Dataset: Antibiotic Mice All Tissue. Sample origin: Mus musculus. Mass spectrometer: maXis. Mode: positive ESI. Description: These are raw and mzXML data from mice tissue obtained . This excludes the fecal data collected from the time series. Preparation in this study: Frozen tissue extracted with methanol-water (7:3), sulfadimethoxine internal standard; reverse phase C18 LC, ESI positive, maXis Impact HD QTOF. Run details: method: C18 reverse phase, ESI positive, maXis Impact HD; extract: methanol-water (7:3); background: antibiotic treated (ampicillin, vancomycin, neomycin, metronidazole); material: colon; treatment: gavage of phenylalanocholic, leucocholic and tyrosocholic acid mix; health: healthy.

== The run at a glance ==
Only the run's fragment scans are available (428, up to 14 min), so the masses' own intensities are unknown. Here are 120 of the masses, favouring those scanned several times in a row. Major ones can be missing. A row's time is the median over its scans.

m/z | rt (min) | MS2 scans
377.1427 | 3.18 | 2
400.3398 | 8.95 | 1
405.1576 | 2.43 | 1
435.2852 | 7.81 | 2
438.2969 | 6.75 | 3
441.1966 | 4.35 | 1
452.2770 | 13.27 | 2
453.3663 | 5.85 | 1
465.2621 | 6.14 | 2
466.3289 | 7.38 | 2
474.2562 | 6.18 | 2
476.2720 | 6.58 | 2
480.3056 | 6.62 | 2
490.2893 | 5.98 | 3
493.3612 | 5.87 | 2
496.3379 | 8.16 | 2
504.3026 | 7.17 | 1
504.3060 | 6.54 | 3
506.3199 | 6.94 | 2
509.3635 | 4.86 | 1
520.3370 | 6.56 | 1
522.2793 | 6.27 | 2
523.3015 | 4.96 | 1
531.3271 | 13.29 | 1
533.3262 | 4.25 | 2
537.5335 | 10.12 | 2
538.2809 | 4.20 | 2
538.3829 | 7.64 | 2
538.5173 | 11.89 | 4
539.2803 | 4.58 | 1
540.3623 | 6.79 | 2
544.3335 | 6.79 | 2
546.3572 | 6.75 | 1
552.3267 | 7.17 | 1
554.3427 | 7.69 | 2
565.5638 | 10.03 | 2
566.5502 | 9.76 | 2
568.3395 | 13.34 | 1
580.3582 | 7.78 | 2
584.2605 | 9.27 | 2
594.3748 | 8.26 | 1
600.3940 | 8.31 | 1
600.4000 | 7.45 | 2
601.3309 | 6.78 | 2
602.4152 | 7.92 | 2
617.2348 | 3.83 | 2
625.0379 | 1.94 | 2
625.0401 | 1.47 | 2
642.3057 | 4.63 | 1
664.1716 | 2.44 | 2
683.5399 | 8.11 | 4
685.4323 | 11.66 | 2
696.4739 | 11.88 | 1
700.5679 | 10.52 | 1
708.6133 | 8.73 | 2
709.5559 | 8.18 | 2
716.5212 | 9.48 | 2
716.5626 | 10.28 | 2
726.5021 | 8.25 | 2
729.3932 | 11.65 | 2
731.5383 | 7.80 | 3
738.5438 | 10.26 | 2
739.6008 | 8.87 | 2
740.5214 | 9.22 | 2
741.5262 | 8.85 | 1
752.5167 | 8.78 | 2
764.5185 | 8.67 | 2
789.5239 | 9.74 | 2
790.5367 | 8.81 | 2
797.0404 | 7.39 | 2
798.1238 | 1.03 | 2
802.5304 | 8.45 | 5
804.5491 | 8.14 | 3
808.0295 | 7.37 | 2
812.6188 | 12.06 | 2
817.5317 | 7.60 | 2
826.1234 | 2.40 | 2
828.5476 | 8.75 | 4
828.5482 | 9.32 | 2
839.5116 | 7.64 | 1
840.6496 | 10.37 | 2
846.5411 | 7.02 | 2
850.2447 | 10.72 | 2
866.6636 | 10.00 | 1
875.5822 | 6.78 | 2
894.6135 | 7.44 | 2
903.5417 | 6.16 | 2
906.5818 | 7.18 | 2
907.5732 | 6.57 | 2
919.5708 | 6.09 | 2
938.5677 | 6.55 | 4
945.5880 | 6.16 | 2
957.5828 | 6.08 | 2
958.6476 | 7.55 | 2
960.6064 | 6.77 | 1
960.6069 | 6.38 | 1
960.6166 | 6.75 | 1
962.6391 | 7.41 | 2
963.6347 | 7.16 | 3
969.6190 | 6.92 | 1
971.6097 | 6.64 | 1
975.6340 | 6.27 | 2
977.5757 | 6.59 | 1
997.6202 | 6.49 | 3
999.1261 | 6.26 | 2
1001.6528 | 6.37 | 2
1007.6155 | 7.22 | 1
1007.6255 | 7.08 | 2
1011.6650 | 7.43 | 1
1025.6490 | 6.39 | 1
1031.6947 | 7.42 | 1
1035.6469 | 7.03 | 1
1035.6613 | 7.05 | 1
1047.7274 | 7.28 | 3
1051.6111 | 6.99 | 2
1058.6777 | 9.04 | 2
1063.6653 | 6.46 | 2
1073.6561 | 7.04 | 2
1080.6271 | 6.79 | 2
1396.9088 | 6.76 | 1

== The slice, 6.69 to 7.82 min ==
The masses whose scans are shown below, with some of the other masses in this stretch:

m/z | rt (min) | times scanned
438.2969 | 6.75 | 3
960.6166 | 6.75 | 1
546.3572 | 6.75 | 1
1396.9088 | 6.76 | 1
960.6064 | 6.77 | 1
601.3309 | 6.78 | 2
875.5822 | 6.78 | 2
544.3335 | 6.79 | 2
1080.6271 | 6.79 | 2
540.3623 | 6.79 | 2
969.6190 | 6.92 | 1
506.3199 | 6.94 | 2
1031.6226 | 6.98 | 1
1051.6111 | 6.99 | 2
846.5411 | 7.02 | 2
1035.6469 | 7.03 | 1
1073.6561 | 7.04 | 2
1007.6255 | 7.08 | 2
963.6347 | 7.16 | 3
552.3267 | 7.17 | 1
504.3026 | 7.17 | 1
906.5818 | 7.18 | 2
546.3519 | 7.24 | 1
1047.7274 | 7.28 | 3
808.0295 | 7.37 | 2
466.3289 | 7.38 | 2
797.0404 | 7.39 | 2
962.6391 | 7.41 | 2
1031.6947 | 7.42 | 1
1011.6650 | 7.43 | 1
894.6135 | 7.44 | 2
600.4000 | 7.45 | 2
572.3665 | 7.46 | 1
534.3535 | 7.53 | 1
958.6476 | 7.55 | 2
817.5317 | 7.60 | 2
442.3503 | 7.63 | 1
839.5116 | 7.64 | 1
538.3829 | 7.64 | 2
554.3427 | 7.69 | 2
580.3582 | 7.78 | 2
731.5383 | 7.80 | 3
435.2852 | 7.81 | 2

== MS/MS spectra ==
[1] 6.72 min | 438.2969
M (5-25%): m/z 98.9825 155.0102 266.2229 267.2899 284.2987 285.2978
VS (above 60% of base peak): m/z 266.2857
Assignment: A weak lead: LPE O-16:1, C21H44NO6P, [M+H]+. A better scan would help confirm this. Confidence 0.55.
Annotated peaks:
  266.2857: C18H36N+
  155.0102: C3H8O5P+

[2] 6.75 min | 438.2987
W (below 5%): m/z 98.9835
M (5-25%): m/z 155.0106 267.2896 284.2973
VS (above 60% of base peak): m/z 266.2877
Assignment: The ion is C21H45NO6P+. A better scan would help confirm this.

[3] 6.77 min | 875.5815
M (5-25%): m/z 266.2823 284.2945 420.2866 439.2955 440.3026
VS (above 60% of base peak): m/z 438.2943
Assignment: Elutes with scan 1, and together they fit one molecule, C21H44NO6P, as [M+H]+ there and [2M+H]+ here. So this ion is probably C42H89N2O12P2+.
Annotated peaks:
  284.2945: C18H38NO+
  266.2823: C18H36N+

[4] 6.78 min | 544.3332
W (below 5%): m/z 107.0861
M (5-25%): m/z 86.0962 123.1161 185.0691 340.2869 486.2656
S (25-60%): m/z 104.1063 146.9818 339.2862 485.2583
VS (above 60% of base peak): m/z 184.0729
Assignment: Best ion formula, uncertain: C26H52NNaO7P+. Confidence 0.88. Likely class: Glycerophospholipids. A better scan would help confirm this.
Annotated peaks:
  146.9818: C2H5NaO4P+
  123.1161: C9H15+
  107.0861: C8H11+
  104.1063: C5H14NO+
  86.0962: C5H12N+

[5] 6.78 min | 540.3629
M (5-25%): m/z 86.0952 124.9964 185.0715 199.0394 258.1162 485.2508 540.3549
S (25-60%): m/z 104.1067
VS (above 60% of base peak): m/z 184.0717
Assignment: Likely formula C26H54NO8P ([M+H]+, ion C26H55NO8P+). Confidence 0.87. Likely class: Glycerophospholipids.
Annotated peaks:
  104.1067: C5H14NO+
  86.0952: C5H12N+

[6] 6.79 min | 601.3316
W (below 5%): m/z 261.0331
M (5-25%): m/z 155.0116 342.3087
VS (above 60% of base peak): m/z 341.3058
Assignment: Likely the lipid LPI 18:0 (C27H53O12P, [M+H]+). Confidence 0.77.
Annotated peaks:
  341.3058: C21H41O3+

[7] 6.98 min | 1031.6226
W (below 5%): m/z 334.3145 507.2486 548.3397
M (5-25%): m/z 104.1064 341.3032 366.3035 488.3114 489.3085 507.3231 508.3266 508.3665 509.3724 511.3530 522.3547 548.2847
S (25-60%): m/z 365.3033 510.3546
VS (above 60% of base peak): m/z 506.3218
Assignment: Best ion formula, uncertain: C47H98N2NaO16P2+. This ion alone may not settle the call. Confidence 0.80.
Annotated peaks:
  104.1064: C5H14NO+

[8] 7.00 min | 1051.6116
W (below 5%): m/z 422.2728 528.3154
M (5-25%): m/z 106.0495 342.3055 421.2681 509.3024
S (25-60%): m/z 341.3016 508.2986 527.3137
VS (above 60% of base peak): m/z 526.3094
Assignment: The ion is C48H97N2O18P2+. Much of the strong signal is not assigned to this ion.

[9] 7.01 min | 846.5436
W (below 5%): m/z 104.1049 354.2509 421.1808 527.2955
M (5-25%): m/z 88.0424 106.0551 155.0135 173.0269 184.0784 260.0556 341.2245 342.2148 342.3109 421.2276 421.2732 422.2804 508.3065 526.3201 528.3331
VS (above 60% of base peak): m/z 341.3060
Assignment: The ion is C44H81NO12P+. Confidence 0.91. Likely class: Glycerophospholipids.
Annotated peaks:
  527.2955: C24H48O10P+
  341.3060: C21H41O3+
  260.0556: C13H10NO5+

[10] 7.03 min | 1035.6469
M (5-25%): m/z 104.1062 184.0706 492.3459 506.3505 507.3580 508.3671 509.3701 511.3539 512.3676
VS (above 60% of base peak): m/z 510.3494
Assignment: A weak lead: LPC 18:3, C26H48NO7P, [2M+H]+. This ion alone may not settle the call. Confidence 0.63.
Annotated peaks:
  104.1062: C5H14NO+

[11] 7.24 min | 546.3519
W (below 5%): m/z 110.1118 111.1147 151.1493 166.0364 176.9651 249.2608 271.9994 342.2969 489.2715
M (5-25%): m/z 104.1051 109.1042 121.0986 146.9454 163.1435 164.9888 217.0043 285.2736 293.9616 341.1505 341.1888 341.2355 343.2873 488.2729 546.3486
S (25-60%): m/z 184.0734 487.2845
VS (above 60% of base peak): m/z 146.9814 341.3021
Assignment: Likely the lipid LPC 18:0 (C26H54NO7P, [M+Na]+). Confidence 0.74.
Annotated peaks:
  546.3486: C26H54NNaO7P+ precursor
  488.2729: C22H44NNaO7P+
  342.2969: C20H40NO3+
  341.3021: C21H41O3+
  146.9814: C2H5NaO4P+
  146.9454: CHNaO5P+

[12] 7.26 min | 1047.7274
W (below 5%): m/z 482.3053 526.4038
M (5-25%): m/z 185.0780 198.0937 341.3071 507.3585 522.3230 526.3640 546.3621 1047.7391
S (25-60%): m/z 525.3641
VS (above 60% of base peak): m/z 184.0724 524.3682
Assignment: Comes out with scan 11, and together they fit one molecule, C26H54NO7P, as [M+Na]+ there and [2M+H]+ here. The ion is then C52H109N2O14P2+.

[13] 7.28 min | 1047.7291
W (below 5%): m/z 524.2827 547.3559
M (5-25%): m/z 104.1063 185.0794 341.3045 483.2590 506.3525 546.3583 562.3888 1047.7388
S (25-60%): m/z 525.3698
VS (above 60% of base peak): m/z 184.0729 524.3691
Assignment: Elutes with scan 11, and together they fit one molecule, C26H54NO7P, as [M+Na]+ there and [2M+H]+ here. The ion is then C52H109N2O14P2+.

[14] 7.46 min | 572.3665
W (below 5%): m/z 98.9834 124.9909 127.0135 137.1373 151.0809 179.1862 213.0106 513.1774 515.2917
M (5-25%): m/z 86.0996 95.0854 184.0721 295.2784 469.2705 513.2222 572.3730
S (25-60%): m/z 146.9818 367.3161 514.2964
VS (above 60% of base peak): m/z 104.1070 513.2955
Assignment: Likely formula C28H56NO7P ([M+Na]+, ion C28H56NNaO7P+). Confidence 0.94. Likely class: Glycerophospholipids.
Annotated peaks:
  572.3730: C28H56NNaO7P+ precursor
  513.2955: C25H47NaO7P+
  367.3161: C21H44NaO3+
  146.9818: C2H5NaO4P+
  104.1070: C5H14NO+
  95.0854: C7H11+

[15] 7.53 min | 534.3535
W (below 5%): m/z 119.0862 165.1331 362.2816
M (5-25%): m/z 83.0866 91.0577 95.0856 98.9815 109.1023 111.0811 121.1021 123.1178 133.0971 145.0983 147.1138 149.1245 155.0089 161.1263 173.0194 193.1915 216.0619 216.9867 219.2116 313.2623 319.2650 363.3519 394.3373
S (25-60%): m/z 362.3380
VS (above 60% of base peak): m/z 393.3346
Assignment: Level 3: LPE 22:2 | C27H52NO7P | [M+H]+.
Annotated peaks:
  393.3346: C25H45O3+
  362.2816: C19H41NO3P+
  219.2116: C16H27+
  216.0619: C5H15NO6P+
  173.0194: C3H10O6P+
  155.0089: C3H8O5P+
  123.1178: C9H15+
  121.1021: C9H13+
  119.0862: C9H11+
  111.0811: C7H11O+
  95.0856: C7H11+
  83.0866: C6H11+

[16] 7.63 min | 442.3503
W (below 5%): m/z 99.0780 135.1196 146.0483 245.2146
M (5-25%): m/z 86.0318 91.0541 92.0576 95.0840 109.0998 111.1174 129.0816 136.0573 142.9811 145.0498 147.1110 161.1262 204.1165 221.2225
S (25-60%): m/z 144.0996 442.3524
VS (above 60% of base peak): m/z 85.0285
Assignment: Best ion formula, uncertain: C25H48NO5+. This ion alone may not settle the call. Confidence 0.74.
Annotated peaks:
  442.3524: C25H48NO5+ precursor
  145.0498: C6H9O4+
  111.1174: C8H15+
  109.0998: C8H13+
  91.0541: C7H7+
  85.0285: C4H5O2+

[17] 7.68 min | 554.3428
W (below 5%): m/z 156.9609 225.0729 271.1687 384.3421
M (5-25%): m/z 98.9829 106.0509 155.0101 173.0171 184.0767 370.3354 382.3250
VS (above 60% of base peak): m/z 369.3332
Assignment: Likely the lipid LPS 20:0 (C26H52NO9P, [M+H]+). Confidence 0.76.
Annotated peaks:
  369.3332: C23H45O3+
  271.1687: C18H23O2+
  155.0101: C3H8O5P+
  106.0509: C3H8NO3+
  98.9829: H4O4P+

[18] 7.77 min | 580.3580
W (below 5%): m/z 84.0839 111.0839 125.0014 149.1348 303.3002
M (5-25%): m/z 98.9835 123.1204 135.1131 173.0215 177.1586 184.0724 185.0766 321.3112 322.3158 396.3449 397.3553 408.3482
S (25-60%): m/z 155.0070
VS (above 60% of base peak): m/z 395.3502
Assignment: Likely the lipid LPS 22:1 (C28H54NO9P, [M+H]+). Confidence 0.76.
Annotated peaks:
  408.3482: C25H46NO3+
  396.3449: C24H46NO3+
  395.3502: C25H47O3+
  173.0215: C3H10O6P+
  98.9835: H4O4P+

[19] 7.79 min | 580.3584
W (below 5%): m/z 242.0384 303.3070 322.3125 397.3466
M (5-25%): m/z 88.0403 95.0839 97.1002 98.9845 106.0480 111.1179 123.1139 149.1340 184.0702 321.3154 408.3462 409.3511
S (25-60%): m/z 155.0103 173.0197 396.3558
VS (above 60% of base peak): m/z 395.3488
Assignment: Likely formula C28H54NO9P ([M+H]+, ion C28H55NO9P+). Confidence 0.95. Likely class: Glycerophospholipids.
Annotated peaks:
  408.3462: C25H46NO3+
  395.3488: C25H47O3+
  321.3154: C22H41O+
  173.0197: C3H10O6P+
  155.0103: C3H8O5P+
  98.9845: H4O4P+
  97.1002: C7H13+
  88.0403: C3H6NO2+

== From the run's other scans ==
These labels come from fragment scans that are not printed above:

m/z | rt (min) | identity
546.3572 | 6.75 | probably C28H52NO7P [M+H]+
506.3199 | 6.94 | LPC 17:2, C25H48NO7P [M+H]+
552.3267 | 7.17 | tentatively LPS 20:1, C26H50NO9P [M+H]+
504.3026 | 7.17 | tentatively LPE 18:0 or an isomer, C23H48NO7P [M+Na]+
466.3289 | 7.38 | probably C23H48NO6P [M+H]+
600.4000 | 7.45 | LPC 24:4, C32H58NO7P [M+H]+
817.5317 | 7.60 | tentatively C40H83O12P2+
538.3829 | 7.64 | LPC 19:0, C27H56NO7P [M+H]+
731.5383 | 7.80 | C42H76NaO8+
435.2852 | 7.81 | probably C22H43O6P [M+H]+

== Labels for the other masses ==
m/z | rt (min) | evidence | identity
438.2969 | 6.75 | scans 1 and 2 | tentatively LPE O-16:1, C21H44NO6P [M+H]+
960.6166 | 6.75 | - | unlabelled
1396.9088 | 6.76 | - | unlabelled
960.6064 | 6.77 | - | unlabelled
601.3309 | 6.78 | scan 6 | likely LPI 18:0, C27H53O12P [M+H]+
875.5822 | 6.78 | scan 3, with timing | probably [2M+H]+ of the molecule that gives 438.2969 (tentatively LPE O-16:1)
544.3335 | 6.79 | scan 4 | tentatively C26H52NNaO7P+
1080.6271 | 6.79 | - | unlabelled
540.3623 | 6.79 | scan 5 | probably C26H54NO8P [M+H]+
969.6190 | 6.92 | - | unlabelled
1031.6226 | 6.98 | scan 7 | tentatively C47H98N2NaO16P2+
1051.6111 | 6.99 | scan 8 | probably C48H97N2O18P2+ (the spectrum may be mixed)
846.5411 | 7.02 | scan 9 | C44H81NO12P+
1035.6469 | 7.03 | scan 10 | tentatively LPC 18:3, C26H48NO7P [2M+H]+
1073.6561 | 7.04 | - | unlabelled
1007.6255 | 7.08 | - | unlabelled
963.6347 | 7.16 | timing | probably [2M+H]+ of the molecule that gives 504.3026 (tentatively LPE 18:0 or an isomer)
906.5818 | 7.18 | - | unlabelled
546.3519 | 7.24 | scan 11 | likely LPC 18:0, C26H54NO7P [M+Na]+
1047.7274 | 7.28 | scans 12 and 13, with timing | probably [2M+H]+ of the molecule that gives 546.3519 (likely LPC 18:0)
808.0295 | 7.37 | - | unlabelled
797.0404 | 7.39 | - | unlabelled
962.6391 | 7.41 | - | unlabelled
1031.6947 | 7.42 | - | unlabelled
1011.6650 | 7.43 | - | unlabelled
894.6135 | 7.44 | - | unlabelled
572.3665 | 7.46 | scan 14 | probably C28H56NO7P [M+Na]+
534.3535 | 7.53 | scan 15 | LPE 22:2, C27H52NO7P [M+H]+
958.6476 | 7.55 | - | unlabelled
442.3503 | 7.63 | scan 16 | tentatively C25H48NO5+
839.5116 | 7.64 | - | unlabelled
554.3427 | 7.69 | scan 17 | likely LPS 20:0, C26H52NO9P [M+H]+
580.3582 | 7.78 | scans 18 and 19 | likely LPS 22:1, C28H54NO9P [M+H]+

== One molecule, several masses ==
- At 6.75 min, 2 masses probably come from one molecule, tentatively LPE O-16:1 (C21H44NO6P): 438.2969 [M+H]+ and 875.5822 [2M+H]+.
- At 7.17 min, 2 masses probably come from one molecule, tentatively LPE 18:0 or an isomer (C23H48NO7P): 504.3026 [M+Na]+ and 963.6347 [2M+H]+.
- At 7.24 min, 2 masses probably come from one molecule, likely LPC 18:0 (C26H54NO7P): 546.3519 [M+Na]+ and 1047.7274 [2M+H]+.